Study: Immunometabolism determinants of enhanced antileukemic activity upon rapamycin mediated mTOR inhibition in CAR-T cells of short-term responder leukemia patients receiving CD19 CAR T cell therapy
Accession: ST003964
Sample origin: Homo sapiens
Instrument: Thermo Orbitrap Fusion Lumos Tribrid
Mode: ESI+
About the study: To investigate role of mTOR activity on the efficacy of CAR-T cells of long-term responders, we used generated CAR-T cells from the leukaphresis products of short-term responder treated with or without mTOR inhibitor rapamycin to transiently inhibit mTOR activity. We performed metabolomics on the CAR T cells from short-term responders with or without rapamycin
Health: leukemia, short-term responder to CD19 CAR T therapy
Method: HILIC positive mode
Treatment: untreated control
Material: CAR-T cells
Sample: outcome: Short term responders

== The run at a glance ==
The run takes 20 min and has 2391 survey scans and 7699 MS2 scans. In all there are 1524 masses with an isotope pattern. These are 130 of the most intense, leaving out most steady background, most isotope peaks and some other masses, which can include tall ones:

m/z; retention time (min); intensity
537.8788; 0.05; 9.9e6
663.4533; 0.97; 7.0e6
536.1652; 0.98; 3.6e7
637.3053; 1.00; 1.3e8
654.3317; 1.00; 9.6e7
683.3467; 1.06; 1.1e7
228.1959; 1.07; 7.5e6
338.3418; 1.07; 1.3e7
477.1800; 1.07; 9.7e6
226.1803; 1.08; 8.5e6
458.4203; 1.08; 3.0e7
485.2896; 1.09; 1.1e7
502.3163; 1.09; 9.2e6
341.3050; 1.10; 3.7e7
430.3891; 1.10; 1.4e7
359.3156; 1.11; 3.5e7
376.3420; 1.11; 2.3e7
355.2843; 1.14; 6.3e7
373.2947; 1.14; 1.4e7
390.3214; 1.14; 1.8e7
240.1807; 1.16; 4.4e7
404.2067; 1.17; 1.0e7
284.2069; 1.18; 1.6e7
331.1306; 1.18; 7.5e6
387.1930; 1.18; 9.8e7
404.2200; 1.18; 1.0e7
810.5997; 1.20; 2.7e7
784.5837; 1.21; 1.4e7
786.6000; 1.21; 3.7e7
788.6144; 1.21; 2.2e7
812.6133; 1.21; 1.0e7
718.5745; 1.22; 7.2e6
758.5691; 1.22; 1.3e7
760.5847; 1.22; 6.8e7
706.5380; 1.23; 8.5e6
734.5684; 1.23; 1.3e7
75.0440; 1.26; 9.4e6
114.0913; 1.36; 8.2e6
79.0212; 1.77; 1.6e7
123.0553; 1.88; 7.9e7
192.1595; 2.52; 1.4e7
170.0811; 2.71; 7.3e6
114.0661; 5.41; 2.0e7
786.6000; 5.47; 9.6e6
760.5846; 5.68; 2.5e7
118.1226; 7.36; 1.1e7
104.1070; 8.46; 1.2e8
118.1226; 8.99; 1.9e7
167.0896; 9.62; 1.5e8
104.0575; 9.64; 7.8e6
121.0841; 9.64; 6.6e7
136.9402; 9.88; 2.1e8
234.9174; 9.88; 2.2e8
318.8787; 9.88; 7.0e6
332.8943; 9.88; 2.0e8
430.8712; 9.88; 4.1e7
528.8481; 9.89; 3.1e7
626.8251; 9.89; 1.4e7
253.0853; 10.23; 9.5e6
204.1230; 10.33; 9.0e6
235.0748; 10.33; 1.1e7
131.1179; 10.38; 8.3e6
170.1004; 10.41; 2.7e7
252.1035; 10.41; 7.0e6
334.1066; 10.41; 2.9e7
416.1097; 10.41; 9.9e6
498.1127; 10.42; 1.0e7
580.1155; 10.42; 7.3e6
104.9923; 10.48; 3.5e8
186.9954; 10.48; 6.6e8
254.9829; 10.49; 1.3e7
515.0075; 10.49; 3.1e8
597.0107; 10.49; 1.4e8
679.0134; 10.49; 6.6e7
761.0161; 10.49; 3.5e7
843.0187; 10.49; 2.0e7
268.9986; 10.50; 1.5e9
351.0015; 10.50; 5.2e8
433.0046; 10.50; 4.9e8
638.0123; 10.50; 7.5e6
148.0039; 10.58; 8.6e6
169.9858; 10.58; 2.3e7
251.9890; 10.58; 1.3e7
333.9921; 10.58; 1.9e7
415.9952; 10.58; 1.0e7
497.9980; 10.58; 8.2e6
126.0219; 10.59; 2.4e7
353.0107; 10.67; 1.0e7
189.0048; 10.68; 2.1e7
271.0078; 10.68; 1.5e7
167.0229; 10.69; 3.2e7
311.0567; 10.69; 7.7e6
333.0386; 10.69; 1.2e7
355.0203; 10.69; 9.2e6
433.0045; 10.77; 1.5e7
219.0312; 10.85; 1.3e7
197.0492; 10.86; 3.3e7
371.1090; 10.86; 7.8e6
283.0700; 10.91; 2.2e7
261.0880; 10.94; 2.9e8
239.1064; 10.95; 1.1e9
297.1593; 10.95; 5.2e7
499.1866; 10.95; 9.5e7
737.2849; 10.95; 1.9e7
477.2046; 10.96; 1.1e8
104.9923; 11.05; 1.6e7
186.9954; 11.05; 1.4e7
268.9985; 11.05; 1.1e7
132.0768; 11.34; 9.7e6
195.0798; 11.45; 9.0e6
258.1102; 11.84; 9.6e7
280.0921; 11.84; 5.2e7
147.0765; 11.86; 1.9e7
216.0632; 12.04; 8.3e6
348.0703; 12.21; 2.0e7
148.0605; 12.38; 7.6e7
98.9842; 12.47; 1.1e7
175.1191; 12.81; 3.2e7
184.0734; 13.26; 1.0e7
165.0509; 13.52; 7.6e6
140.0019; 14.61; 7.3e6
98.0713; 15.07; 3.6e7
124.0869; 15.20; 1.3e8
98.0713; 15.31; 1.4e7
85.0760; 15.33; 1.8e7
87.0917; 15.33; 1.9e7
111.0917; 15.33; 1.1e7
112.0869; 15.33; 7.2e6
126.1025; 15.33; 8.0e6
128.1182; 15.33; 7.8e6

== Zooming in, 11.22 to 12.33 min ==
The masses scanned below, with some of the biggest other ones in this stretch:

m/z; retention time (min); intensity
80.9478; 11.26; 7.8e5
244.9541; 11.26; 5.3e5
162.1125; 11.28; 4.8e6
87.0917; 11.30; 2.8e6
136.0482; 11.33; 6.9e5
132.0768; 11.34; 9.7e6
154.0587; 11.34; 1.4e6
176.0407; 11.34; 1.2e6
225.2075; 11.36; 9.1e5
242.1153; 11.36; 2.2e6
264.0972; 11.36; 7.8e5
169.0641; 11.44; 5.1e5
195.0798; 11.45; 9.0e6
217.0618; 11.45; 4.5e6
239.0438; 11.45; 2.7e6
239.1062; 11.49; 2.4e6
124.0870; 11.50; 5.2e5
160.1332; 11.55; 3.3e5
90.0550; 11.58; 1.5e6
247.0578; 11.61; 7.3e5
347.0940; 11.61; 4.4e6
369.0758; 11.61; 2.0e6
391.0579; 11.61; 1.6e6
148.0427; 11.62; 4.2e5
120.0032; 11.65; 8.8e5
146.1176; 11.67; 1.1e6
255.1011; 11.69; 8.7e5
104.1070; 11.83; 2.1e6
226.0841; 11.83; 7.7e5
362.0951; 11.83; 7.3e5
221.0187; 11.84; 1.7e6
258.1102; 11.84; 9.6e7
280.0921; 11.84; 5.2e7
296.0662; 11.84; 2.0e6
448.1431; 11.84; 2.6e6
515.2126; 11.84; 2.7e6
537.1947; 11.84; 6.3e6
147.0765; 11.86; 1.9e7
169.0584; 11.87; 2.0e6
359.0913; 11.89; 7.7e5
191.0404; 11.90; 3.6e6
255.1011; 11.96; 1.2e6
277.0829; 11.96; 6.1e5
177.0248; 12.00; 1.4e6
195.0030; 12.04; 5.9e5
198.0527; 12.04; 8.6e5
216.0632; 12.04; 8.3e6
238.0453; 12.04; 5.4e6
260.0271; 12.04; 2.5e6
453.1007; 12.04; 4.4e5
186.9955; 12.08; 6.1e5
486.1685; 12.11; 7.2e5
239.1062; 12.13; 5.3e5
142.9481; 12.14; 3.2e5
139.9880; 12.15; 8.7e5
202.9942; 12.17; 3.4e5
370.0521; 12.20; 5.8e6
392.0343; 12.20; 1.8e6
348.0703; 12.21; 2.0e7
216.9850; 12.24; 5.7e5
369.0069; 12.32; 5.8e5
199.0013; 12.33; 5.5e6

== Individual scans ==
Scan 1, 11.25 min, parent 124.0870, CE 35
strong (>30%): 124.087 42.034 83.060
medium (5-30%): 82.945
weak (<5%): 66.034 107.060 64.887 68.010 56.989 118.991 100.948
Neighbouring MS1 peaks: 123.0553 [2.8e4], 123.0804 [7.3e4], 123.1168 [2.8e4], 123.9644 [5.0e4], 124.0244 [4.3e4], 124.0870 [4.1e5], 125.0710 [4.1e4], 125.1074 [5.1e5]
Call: The ion is C6H10N3+.
Peak assignments: 124.087: C6H10N3+ (precursor); 107.060: C6H7N2+ (NH3 lost); 83.060: C4H7N2+ (C2H3N lost); 66.034: C4H4N+ (C2H6N2 lost); 42.034: C2H4N+ (C4H6N2 lost)

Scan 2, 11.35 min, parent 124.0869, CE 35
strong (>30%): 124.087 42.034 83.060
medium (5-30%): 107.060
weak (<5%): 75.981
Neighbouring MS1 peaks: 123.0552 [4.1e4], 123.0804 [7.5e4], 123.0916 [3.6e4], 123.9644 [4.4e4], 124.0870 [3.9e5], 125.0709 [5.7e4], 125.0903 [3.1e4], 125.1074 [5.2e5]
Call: The ion is C6H10N3+.
Peak assignments: 124.087: C6H10N3+ (precursor); 107.060: C6H7N2+ (NH3 lost); 83.060: C4H7N2+ (C2H3N lost); 42.034: C2H4N+ (C4H6N2 lost)

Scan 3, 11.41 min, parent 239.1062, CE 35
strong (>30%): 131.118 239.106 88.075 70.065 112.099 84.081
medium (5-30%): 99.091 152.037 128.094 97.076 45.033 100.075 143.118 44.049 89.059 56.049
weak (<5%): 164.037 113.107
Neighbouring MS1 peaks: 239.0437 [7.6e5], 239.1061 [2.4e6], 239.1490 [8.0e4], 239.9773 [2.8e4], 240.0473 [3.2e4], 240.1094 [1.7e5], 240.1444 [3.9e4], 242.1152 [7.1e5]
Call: Neutral formula C8H18N2O4S ([M+H]+); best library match 4-(2-Hydroxyethyl)-1-piperazineethanesulfonic acid, SMILES O=S(=O)([O-])CCN1CC[NH+](CCO)CC1.
Peak assignments: 239.106: C8H19N2O4S+ (precursor); 164.037: C5H10NO3S+ (C3H9NO lost); 152.037: C4H10NO3S+ (C4H9NO lost); 143.118: C7H15N2O+ (CH4O3S lost); 131.118: C6H15N2O+ (C2H4O3S lost); 100.075: C5H10NO+ (C3H9NO3S lost); 99.091: C5H11N2+ (C3H8O4S lost); 97.076: C5H9N2+; 88.075: C4H10NO+ (C4H9NO3S lost); 84.081: C5H10N+ (C3H9NO4S lost); 70.065: C4H8N+ (C4H11NO4S lost); 45.033: C2H5O+ (C6H14N2O3S lost); 44.049: C2H6N+ (C6H13NO4S lost)

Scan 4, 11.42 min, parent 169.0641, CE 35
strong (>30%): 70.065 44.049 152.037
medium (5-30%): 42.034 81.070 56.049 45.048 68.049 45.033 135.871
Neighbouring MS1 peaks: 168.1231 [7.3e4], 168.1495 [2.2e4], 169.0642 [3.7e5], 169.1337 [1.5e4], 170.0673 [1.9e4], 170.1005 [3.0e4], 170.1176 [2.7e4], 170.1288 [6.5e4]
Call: Tentatively 2-(2-aminoethylamino)ethanesulfonic acid, NCCNCCS(=O)(=O)O (C4H12N2O3S, [M+H]+).
Peak assignments: 152.037: C4H10NO3S+ (NH3 lost); 70.065: C4H8N+; 68.049: C4H6N+; 56.049: C3H6N+; 45.033: C2H5O+ (C2H8N2O2S lost); 44.049: C2H6N+ (C2H7NO3S lost); 42.034: C2H4N+
Possible structures for C4H12N2O3S [M+H]+ (probability): 0.65 2-(2-aminoethylamino)ethanesulfonic acid, NCCNCCS(=O)(=O)O; 0.03 2-(1-aminoethylamino)ethanesulfonic acid, CC(N)NCCS(=O)(=O)O; 0.32 not listed

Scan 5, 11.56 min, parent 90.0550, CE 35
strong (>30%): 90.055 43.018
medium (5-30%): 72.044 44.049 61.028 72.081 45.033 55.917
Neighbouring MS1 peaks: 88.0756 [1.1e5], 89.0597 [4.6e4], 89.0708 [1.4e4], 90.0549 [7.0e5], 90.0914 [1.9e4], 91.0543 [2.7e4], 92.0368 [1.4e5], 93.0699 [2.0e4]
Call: C3H7NO2, [M+H]+: beta-Alanine or an isomer (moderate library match). NCCC(=O)O.
Peak assignments: 90.055: C3H8NO2+ (precursor); 72.044: C3H6NO+ (H2O lost); 61.028: C2H5O2+ (CH3N lost); 45.033: C2H5O+ (CH3NO lost); 44.049: C2H6N+ (CH2O2 lost); 43.018: C2H3O+ (CH5NO lost)

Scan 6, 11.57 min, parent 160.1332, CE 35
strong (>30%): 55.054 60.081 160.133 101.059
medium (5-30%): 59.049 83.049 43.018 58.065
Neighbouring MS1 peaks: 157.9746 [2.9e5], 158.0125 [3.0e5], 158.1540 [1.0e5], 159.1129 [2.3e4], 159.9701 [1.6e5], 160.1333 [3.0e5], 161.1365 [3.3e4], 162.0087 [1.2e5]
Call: The ion is C8H18NO2+.
Peak assignments: 160.133: C8H18NO2+ (precursor); 101.059: C5H9O2+ (C3H9N lost); 83.049: C5H7O+; 60.081: C3H10N+ (C5H8O2 lost); 59.049: C3H7O+ (C5H11NO lost); 58.065: C3H8N+ (C5H10O2 lost); 55.054: C4H7+ (C4H11NO2 lost); 43.018: C2H3O+ (C6H15NO lost)

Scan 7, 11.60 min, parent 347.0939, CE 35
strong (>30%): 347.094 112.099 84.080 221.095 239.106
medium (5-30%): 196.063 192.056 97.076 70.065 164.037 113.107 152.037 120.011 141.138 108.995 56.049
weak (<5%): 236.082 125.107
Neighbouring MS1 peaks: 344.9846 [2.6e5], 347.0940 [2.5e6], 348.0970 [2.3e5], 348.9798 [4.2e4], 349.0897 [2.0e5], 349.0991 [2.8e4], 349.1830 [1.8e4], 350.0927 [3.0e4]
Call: Likely formula C10H22N2O7S2 ([M+H]+, ion C10H23N2O7S2+).
Peak assignments: 347.094: C10H23N2O7S2+ (precursor); 239.106: C8H19N2O4S+ (C2H4O3S lost); 221.095: C8H17N2O3S+ (C2H6O4S lost); 196.063: C6H14NO4S+ (C4H9NO3S lost); 164.037: C5H10NO3S+ (C5H13NO4S lost); 152.037: C4H10NO3S+ (C6H13NO4S lost); 141.138: C8H17N2+; 120.011: C3H6NO2S+; 113.107: C6H13N2+; 108.995: C2H5O3S+; 97.076: C5H9N2+; 84.080: C5H10N+; 70.065: C4H8N+; 56.049: C3H6N+
Possible structures for C10H22N2O7S2 [M+H]+ (probability): 0.21 O=S(=O)(O)CCOCCN1CCN(CCS(=O)(=O)O)CC1 (in silico); 0.05 O=S(=O)(O)CCOS(=O)(=O)CCN1CCN(CCO)CC1; 0.74 not listed

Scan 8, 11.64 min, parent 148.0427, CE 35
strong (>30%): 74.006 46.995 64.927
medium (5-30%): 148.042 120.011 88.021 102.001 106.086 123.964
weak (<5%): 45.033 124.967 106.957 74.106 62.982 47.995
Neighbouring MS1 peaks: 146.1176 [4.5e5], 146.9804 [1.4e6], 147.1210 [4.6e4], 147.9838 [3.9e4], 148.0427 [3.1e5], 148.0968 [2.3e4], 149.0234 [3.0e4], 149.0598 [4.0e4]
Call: Likely formula C5H9NO2S ([M+H]+, ion C5H10NO2S+).
Peak assignments: 148.042: C5H10NO2S+ (precursor); 120.011: C3H6NO2S+ (C2H4 lost); 102.001: C3H4NOS+ (C2H6O lost); 88.021: C3H6NS+ (C2H4O2 lost); 74.006: C2H4NS+ (C3H6O2 lost); 46.995: CH3S+ (C4H7NO2 lost)

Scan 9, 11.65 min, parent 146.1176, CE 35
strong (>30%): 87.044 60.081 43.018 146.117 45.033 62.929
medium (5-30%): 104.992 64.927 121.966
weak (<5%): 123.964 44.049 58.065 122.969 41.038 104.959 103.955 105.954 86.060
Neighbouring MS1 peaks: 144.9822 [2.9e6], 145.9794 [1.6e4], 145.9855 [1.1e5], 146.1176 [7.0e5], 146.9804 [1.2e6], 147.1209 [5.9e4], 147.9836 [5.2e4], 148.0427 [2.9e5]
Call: Likely formula C7H16NO2 ([M]+, ion C7H16NO2+).
Peak assignments: 146.117: C7H16NO2+ (precursor); 87.044: C4H7O2+ (C3H9N lost); 60.081: C3H10N+ (C4H6O2 lost); 45.033: C2H5O+ (C5H11NO lost); 43.018: C2H3O+ (C5H13NO lost)
Possible structures for C7H16NO2 [M]+ (probability): 0.30 Acetylcholine, CC(=O)OCC[N+](C)(C)C; 0.12 1-acetyloxyethyl(trimethyl)azanium, CC(=O)OC(C)[N+](C)(C)C; 0.10 Deoxycarnitine, C[N+](C)(C)CCCC(=O)O; 0.06 2-formyloxypropyl(trimethyl)azanium, CC(C[N+](C)(C)C)OC=O; 0.42 not listed

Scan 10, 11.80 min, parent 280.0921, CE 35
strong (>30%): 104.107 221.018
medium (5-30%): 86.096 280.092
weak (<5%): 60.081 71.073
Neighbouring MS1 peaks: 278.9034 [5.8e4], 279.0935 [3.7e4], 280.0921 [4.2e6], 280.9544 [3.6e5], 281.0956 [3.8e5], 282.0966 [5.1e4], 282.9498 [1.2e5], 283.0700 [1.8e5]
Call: Level 2: Glycero-3-phosphocholine | C8H20NO6P | [M+Na]+ | C[N+](C)(C)CCOP(=O)([O-])OCC(O)CO.
Peak assignments: 280.092: C8H20NNaO6P+ (precursor); 221.018: C5H11NaO6P+ (C3H9N lost); 104.107: C5H14NO+ choline; 86.096: C5H12N+ (C3H8NaO6P lost); 60.081: C3H10N+ protonated trimethylamine

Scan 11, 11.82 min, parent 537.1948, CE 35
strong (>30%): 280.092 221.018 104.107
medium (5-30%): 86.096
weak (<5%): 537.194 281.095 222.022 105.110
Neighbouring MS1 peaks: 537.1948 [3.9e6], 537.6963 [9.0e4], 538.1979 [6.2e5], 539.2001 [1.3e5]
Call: Appears at about the same time as scan 10, and together they fit one molecule, C8H20NO6P, as [M+Na]+ there and [2M+Na]+ here. That would make the ion C16H40N2NaO12P2+.
Peak assignments: 537.194: C16H40N2NaO12P2+ (precursor); 280.092: C8H20NNaO6P+; 104.107: C5H14NO+; 86.096: C5H12N+

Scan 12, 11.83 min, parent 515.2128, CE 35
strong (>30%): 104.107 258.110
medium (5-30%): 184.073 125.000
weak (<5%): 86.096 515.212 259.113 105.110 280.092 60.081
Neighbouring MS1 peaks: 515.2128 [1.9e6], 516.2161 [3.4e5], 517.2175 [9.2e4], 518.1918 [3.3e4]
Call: Elutes with scan 10, and the two masses fit one molecule, C8H20NO6P, as [M+Na]+ there and [2M+H]+ here. The ion is then C16H41N2O12P2+.
Peak assignments: 515.212: C16H41N2O12P2+ (precursor); 258.110: C8H21NO6P+; 184.073: C5H15NO4P+; 125.000: C2H6O4P+; 104.107: C5H14NO+; 86.096: C5H12N+

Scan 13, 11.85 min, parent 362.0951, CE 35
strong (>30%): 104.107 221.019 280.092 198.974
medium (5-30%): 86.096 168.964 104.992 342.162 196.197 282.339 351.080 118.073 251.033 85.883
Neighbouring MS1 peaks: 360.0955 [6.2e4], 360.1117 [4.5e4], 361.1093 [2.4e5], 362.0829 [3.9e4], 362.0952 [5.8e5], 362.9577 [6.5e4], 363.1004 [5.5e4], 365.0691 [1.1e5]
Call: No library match. Formula: undetermined. Low-mass fragments fit 104.107 C5H14NO+, 86.096 C5H12N+.

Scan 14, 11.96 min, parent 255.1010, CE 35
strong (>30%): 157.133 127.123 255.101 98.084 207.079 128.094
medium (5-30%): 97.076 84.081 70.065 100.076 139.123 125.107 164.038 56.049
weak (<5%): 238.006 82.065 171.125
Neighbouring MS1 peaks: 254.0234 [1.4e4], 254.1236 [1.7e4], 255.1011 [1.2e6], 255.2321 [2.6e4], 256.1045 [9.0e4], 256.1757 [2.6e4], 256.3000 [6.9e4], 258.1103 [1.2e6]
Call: Ion C8H19N2O5S+; neutral C8H18N2O5S, RDBE 1; structure open.
Peak assignments: 255.101: C8H19N2O5S+ (precursor); 207.079: C7H15N2O3S+ (CH4O2 lost); 164.038: C5H10NO3S+ (C3H9NO2 lost); 157.133: C8H17N2O+ (H2O4S lost); 139.123: C8H15N2+; 127.123: C7H15N2+ (CH4O5S lost); 125.107: C7H13N2+; 100.076: C5H10NO+ (C3H9NO4S lost); 97.076: C5H9N2+; 84.081: C5H10N+ (C3H9NO5S lost); 82.065: C5H8N+; 70.065: C4H8N+ (C4H11NO5S lost); 56.049: C3H6N+ (C5H13NO5S lost)

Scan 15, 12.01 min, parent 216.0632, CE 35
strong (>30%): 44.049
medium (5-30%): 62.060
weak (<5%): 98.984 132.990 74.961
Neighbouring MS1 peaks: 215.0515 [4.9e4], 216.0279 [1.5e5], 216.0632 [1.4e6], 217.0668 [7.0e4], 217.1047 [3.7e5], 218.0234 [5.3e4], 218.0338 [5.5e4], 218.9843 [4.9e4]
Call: [M+H]+ of C5H14NO6P, probably glycerol-3-phosphoethanolamine, NCCOP(=O)(O)OCC(O)CO.
Peak assignments: 62.060: C2H8NO+ (C3H7O5P lost); 44.049: C2H6N+ (C3H9O6P lost)
Possible structures for C5H14NO6P [M+H]+ (probability): 0.77 glycerol-3-phosphoethanolamine, NCCOP(=O)(O)OCC(O)CO; 0.23 not listed

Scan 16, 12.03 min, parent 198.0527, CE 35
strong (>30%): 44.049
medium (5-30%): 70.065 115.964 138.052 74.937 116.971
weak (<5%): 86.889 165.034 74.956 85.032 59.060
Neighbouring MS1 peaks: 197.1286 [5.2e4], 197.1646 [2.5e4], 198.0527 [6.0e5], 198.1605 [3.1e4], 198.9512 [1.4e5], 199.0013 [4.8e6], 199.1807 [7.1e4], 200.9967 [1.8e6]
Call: The ion is C5H13NO5P+. This ion alone may not settle the call.
Peak assignments: 70.065: C4H8N+ (CH5O5P lost); 44.049: C2H6N+ (C3H7O5P lost)

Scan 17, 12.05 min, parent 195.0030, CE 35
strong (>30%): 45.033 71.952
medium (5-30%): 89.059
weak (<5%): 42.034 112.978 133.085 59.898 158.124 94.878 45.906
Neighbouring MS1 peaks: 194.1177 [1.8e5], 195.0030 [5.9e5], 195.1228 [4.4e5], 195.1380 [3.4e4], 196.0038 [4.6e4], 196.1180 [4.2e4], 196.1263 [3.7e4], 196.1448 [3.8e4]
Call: The ion is C3H9NaO6P+. May be an in-source fragment.
Peak assignments: 45.033: C2H5O+ (CH4NaO5P lost)

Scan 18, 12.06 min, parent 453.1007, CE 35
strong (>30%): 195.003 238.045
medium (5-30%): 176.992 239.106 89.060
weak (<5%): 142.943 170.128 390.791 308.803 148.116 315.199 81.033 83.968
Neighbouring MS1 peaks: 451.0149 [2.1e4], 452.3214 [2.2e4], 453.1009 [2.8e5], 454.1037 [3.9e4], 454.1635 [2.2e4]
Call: Appears at about the same time as scan 15, and the two masses fit one molecule, C5H14NO6P, as [M+H]+ there and [2M+Na]+ here. So this ion is probably C10H28N2NaO12P2+.
Peak assignments: 238.045: C5H14NNaO6P+; 89.060: C4H9O2+

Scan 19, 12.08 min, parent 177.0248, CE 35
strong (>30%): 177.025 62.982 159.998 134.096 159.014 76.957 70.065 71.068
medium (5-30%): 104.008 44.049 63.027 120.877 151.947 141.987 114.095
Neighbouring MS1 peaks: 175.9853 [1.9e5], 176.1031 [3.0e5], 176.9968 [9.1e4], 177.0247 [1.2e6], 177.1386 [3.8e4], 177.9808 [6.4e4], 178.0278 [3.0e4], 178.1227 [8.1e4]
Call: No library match. Formula: undetermined. Neutral losses: NH3 to 159.998, H2O to 159.014, H2O + NH3 to 141.987.

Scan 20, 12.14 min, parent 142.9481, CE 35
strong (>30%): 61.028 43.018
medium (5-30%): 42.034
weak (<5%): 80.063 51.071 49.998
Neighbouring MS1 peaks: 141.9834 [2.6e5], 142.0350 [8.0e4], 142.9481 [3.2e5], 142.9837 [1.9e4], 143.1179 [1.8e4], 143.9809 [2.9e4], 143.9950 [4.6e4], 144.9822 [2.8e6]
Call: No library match. Formula: undetermined.

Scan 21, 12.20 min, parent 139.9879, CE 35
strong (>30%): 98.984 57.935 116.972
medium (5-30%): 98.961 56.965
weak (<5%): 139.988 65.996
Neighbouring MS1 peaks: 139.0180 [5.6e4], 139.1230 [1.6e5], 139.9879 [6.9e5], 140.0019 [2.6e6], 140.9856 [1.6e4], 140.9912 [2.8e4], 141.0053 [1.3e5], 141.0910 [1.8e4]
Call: Reads as inorganic or metal-containing ion. The spectrum may be mixed.

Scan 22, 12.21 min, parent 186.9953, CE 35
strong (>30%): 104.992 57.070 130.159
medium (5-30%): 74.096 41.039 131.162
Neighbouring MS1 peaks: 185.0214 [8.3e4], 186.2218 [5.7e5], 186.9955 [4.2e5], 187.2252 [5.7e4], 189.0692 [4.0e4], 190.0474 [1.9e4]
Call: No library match. Formula: undetermined.

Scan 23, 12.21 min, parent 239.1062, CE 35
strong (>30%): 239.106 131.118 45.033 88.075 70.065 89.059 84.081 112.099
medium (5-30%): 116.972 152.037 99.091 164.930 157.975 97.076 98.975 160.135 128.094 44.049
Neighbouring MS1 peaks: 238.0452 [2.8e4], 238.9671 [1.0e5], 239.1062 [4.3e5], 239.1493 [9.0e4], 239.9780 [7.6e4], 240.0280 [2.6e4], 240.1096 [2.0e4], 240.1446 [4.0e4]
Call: Level 3: C8H18N2O4S | [M+H]+ | 4-(2-Hydroxyethyl)-1-piperazineethanesulfonic acid or isomer | O=S(=O)([O-])CCN1CC[NH+](CCO)CC1.
Peak assignments: 239.106: C8H19N2O4S+ (precursor); 152.037: C4H10NO3S+ (C4H9NO lost); 131.118: C6H15N2O+ (C2H4O3S lost); 99.091: C5H11N2+ (C3H8O4S lost); 97.076: C5H9N2+; 88.075: C4H10NO+ (C4H9NO3S lost); 84.081: C5H10N+ (C3H9NO4S lost); 70.065: C4H8N+ (C4H11NO4S lost); 45.033: C2H5O+ (C6H14N2O3S lost); 44.049: C2H6N+ (C6H13NO4S lost)

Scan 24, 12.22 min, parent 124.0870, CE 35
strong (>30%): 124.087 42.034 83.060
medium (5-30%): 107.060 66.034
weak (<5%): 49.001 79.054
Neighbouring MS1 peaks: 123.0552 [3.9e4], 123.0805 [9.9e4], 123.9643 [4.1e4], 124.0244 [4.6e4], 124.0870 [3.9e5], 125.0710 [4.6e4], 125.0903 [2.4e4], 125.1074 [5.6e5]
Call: The ion is C6H10N3+.
Peak assignments: 124.087: C6H10N3+ (precursor); 107.060: C6H7N2+ (NH3 lost); 83.060: C4H7N2+ (C2H3N lost); 66.034: C4H4N+ (C2H6N2 lost); 42.034: C2H4N+ (C4H6N2 lost)

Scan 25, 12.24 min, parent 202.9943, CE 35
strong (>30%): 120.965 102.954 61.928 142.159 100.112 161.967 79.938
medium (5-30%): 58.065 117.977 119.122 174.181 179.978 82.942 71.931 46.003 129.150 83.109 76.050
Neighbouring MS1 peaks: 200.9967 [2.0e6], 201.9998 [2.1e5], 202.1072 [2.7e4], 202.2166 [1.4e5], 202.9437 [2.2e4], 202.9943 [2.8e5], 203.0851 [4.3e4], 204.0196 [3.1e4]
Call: Reads as inorganic or metal-containing ion.

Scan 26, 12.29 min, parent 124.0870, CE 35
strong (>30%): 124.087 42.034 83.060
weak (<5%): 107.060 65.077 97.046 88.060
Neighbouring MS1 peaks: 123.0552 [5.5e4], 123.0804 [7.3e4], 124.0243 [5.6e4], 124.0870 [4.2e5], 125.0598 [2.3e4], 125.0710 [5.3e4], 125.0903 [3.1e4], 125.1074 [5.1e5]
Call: The ion is C6H10N3+.
Peak assignments: 124.087: C6H10N3+ (precursor); 107.060: C6H7N2+ (NH3 lost); 83.060: C4H7N2+ (C2H3N lost); 42.034: C2H4N+ (C4H6N2 lost)

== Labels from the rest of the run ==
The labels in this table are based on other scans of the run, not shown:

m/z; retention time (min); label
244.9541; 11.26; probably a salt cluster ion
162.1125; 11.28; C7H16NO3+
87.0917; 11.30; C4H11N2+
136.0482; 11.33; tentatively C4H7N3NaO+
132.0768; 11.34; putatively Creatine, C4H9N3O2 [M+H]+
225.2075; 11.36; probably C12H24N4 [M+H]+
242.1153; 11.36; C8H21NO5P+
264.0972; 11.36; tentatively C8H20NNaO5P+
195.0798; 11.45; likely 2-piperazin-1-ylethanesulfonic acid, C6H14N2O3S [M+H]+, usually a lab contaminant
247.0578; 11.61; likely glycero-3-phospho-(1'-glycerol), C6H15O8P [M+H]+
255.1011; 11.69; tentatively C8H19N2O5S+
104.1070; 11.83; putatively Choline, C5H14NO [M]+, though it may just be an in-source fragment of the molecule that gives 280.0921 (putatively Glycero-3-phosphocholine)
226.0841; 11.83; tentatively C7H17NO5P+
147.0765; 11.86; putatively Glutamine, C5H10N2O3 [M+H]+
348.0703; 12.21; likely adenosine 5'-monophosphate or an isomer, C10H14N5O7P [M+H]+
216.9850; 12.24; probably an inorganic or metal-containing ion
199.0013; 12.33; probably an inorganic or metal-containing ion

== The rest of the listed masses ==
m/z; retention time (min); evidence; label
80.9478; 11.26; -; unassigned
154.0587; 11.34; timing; probably [M+Na]+ of the molecule that gives 132.0768 (putatively Creatine)
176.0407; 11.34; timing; probably [M+2Na-H]+ of the molecule that gives 132.0768 (putatively Creatine)
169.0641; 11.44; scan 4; tentatively 2-(2-aminoethylamino)ethanesulfonic acid, C4H12N2O3S [M+H]+
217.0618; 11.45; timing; probably [M+Na]+ of the molecule that gives 195.0798 (likely 2-piperazin-1-ylethanesulfonic acid), usually a lab contaminant
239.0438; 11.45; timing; probably [M+2Na-H]+ of the molecule that gives 195.0798 (likely 2-piperazin-1-ylethanesulfonic acid), usually a lab contaminant
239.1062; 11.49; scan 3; putatively 4-(2-Hydroxyethyl)-1-piperazineethanesulfonic acid, C8H18N2O4S [M+H]+, usually a lab contaminant
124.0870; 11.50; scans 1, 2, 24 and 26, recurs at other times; C6H10N3+ (perhaps background, or a peak's tail)
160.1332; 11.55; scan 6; C8H18NO2+
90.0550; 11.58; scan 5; tentatively beta-Alanine or an isomer, C3H7NO2 [M+H]+
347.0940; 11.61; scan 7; probably C10H22N2O7S2 [M+H]+
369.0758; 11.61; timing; probably [M+Na]+ of the molecule that gives 347.0940 (C10H22N2O7S2)
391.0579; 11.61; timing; probably [M+2Na-H]+ of the molecule that gives 347.0940 (C10H22N2O7S2)
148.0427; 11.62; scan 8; probably C5H9NO2S [M+H]+
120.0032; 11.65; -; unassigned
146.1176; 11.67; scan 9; probably C7H16NO2 [M]+
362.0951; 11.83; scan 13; unassigned
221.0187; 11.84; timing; probably an in-source fragment of the molecule that gives 280.0921 (putatively Glycero-3-phosphocholine)
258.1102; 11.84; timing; probably [M+H]+ of the molecule that gives 280.0921 (putatively Glycero-3-phosphocholine)
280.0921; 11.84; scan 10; putatively Glycero-3-phosphocholine, C8H20NO6P [M+Na]+
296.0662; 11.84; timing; probably [M+K]+ of the molecule that gives 280.0921 (putatively Glycero-3-phosphocholine)
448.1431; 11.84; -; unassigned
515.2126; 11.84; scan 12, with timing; probably [2M+H]+ of the molecule that gives 280.0921 (putatively Glycero-3-phosphocholine)
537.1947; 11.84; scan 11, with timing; probably [2M+Na]+ of the molecule that gives 280.0921 (putatively Glycero-3-phosphocholine)
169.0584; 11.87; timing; probably [M+Na]+ of the molecule that gives 147.0765 (putatively Glutamine)
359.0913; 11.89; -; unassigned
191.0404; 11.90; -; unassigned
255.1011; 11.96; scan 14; C8H19N2O5S+
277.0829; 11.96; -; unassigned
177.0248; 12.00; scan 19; unassigned
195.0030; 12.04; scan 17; probably C3H9NaO6P+
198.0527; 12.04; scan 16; probably C5H13NO5P+
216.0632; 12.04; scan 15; likely glycerol-3-phosphoethanolamine, C5H14NO6P [M+H]+
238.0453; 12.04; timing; probably [M+Na]+ of the molecule that gives 216.0632 (likely glycerol-3-phosphoethanolamine)
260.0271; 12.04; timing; probably [M+2Na-H]+ of the molecule that gives 216.0632 (likely glycerol-3-phosphoethanolamine)
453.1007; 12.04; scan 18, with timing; probably [2M+Na]+ of the molecule that gives 216.0632 (likely glycerol-3-phosphoethanolamine)
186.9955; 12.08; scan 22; unassigned
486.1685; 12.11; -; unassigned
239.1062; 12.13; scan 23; tentatively 4-(2-Hydroxyethyl)-1-piperazineethanesulfonic acid or an isomer, C8H18N2O4S [M+H]+, usually a lab contaminant
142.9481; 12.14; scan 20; unassigned
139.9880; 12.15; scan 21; probably an inorganic or metal-containing ion
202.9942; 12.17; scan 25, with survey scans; probably an isotope peak of 200.9967
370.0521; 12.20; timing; probably [M+Na]+ of the molecule that gives 348.0703 (likely adenosine 5'-monophosphate or an isomer)
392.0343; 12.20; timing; probably [M+2Na-H]+ of the molecule that gives 348.0703 (likely adenosine 5'-monophosphate or an isomer)
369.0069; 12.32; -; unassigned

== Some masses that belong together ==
- At 11.34 min, 3 masses probably come from one molecule, putatively Creatine (C4H9N3O2): 132.0768 [M+H]+, 154.0587 [M+Na]+ and 176.0407 [M+2Na-H]+.
- At 11.45 min, 3 masses probably come from one molecule, likely 2-piperazin-1-ylethanesulfonic acid (C6H14N2O3S), usually a lab contaminant: 195.0798 [M+H]+, 217.0618 [M+Na]+ and 239.0438 [M+2Na-H]+.
- At 11.61 min, 3 masses probably come from one molecule, C10H22N2O7S2: 347.0940 [M+H]+, 369.0758 [M+Na]+ and 391.0579 [M+2Na-H]+.
- At 11.84 min, 6 masses probably come from one molecule, putatively Glycero-3-phosphocholine (C8H20NO6P): 280.0921 [M+Na]+, 258.1102 [M+H]+, 296.0662 [M+K]+, 515.2126 [2M+H]+, 537.1947 [2M+Na]+ and 221.0187 fragment.
- At 11.86 min, 2 masses probably come from one molecule, putatively Glutamine (C5H10N2O3): 147.0765 [M+H]+ and 169.0584 [M+Na]+.
- At 12.04 min, 4 masses probably come from one molecule, likely glycerol-3-phosphoethanolamine (C5H14NO6P): 216.0632 [M+H]+, 238.0453 [M+Na]+, 260.0271 [M+2Na-H]+ and 453.1007 [2M+Na]+.
- At 12.21 min, 3 masses probably come from one molecule, likely adenosine 5'-monophosphate or an isomer (C10H14N5O7P): 348.0703 [M+H]+, 370.0521 [M+Na]+ and 392.0343 [M+2Na-H]+.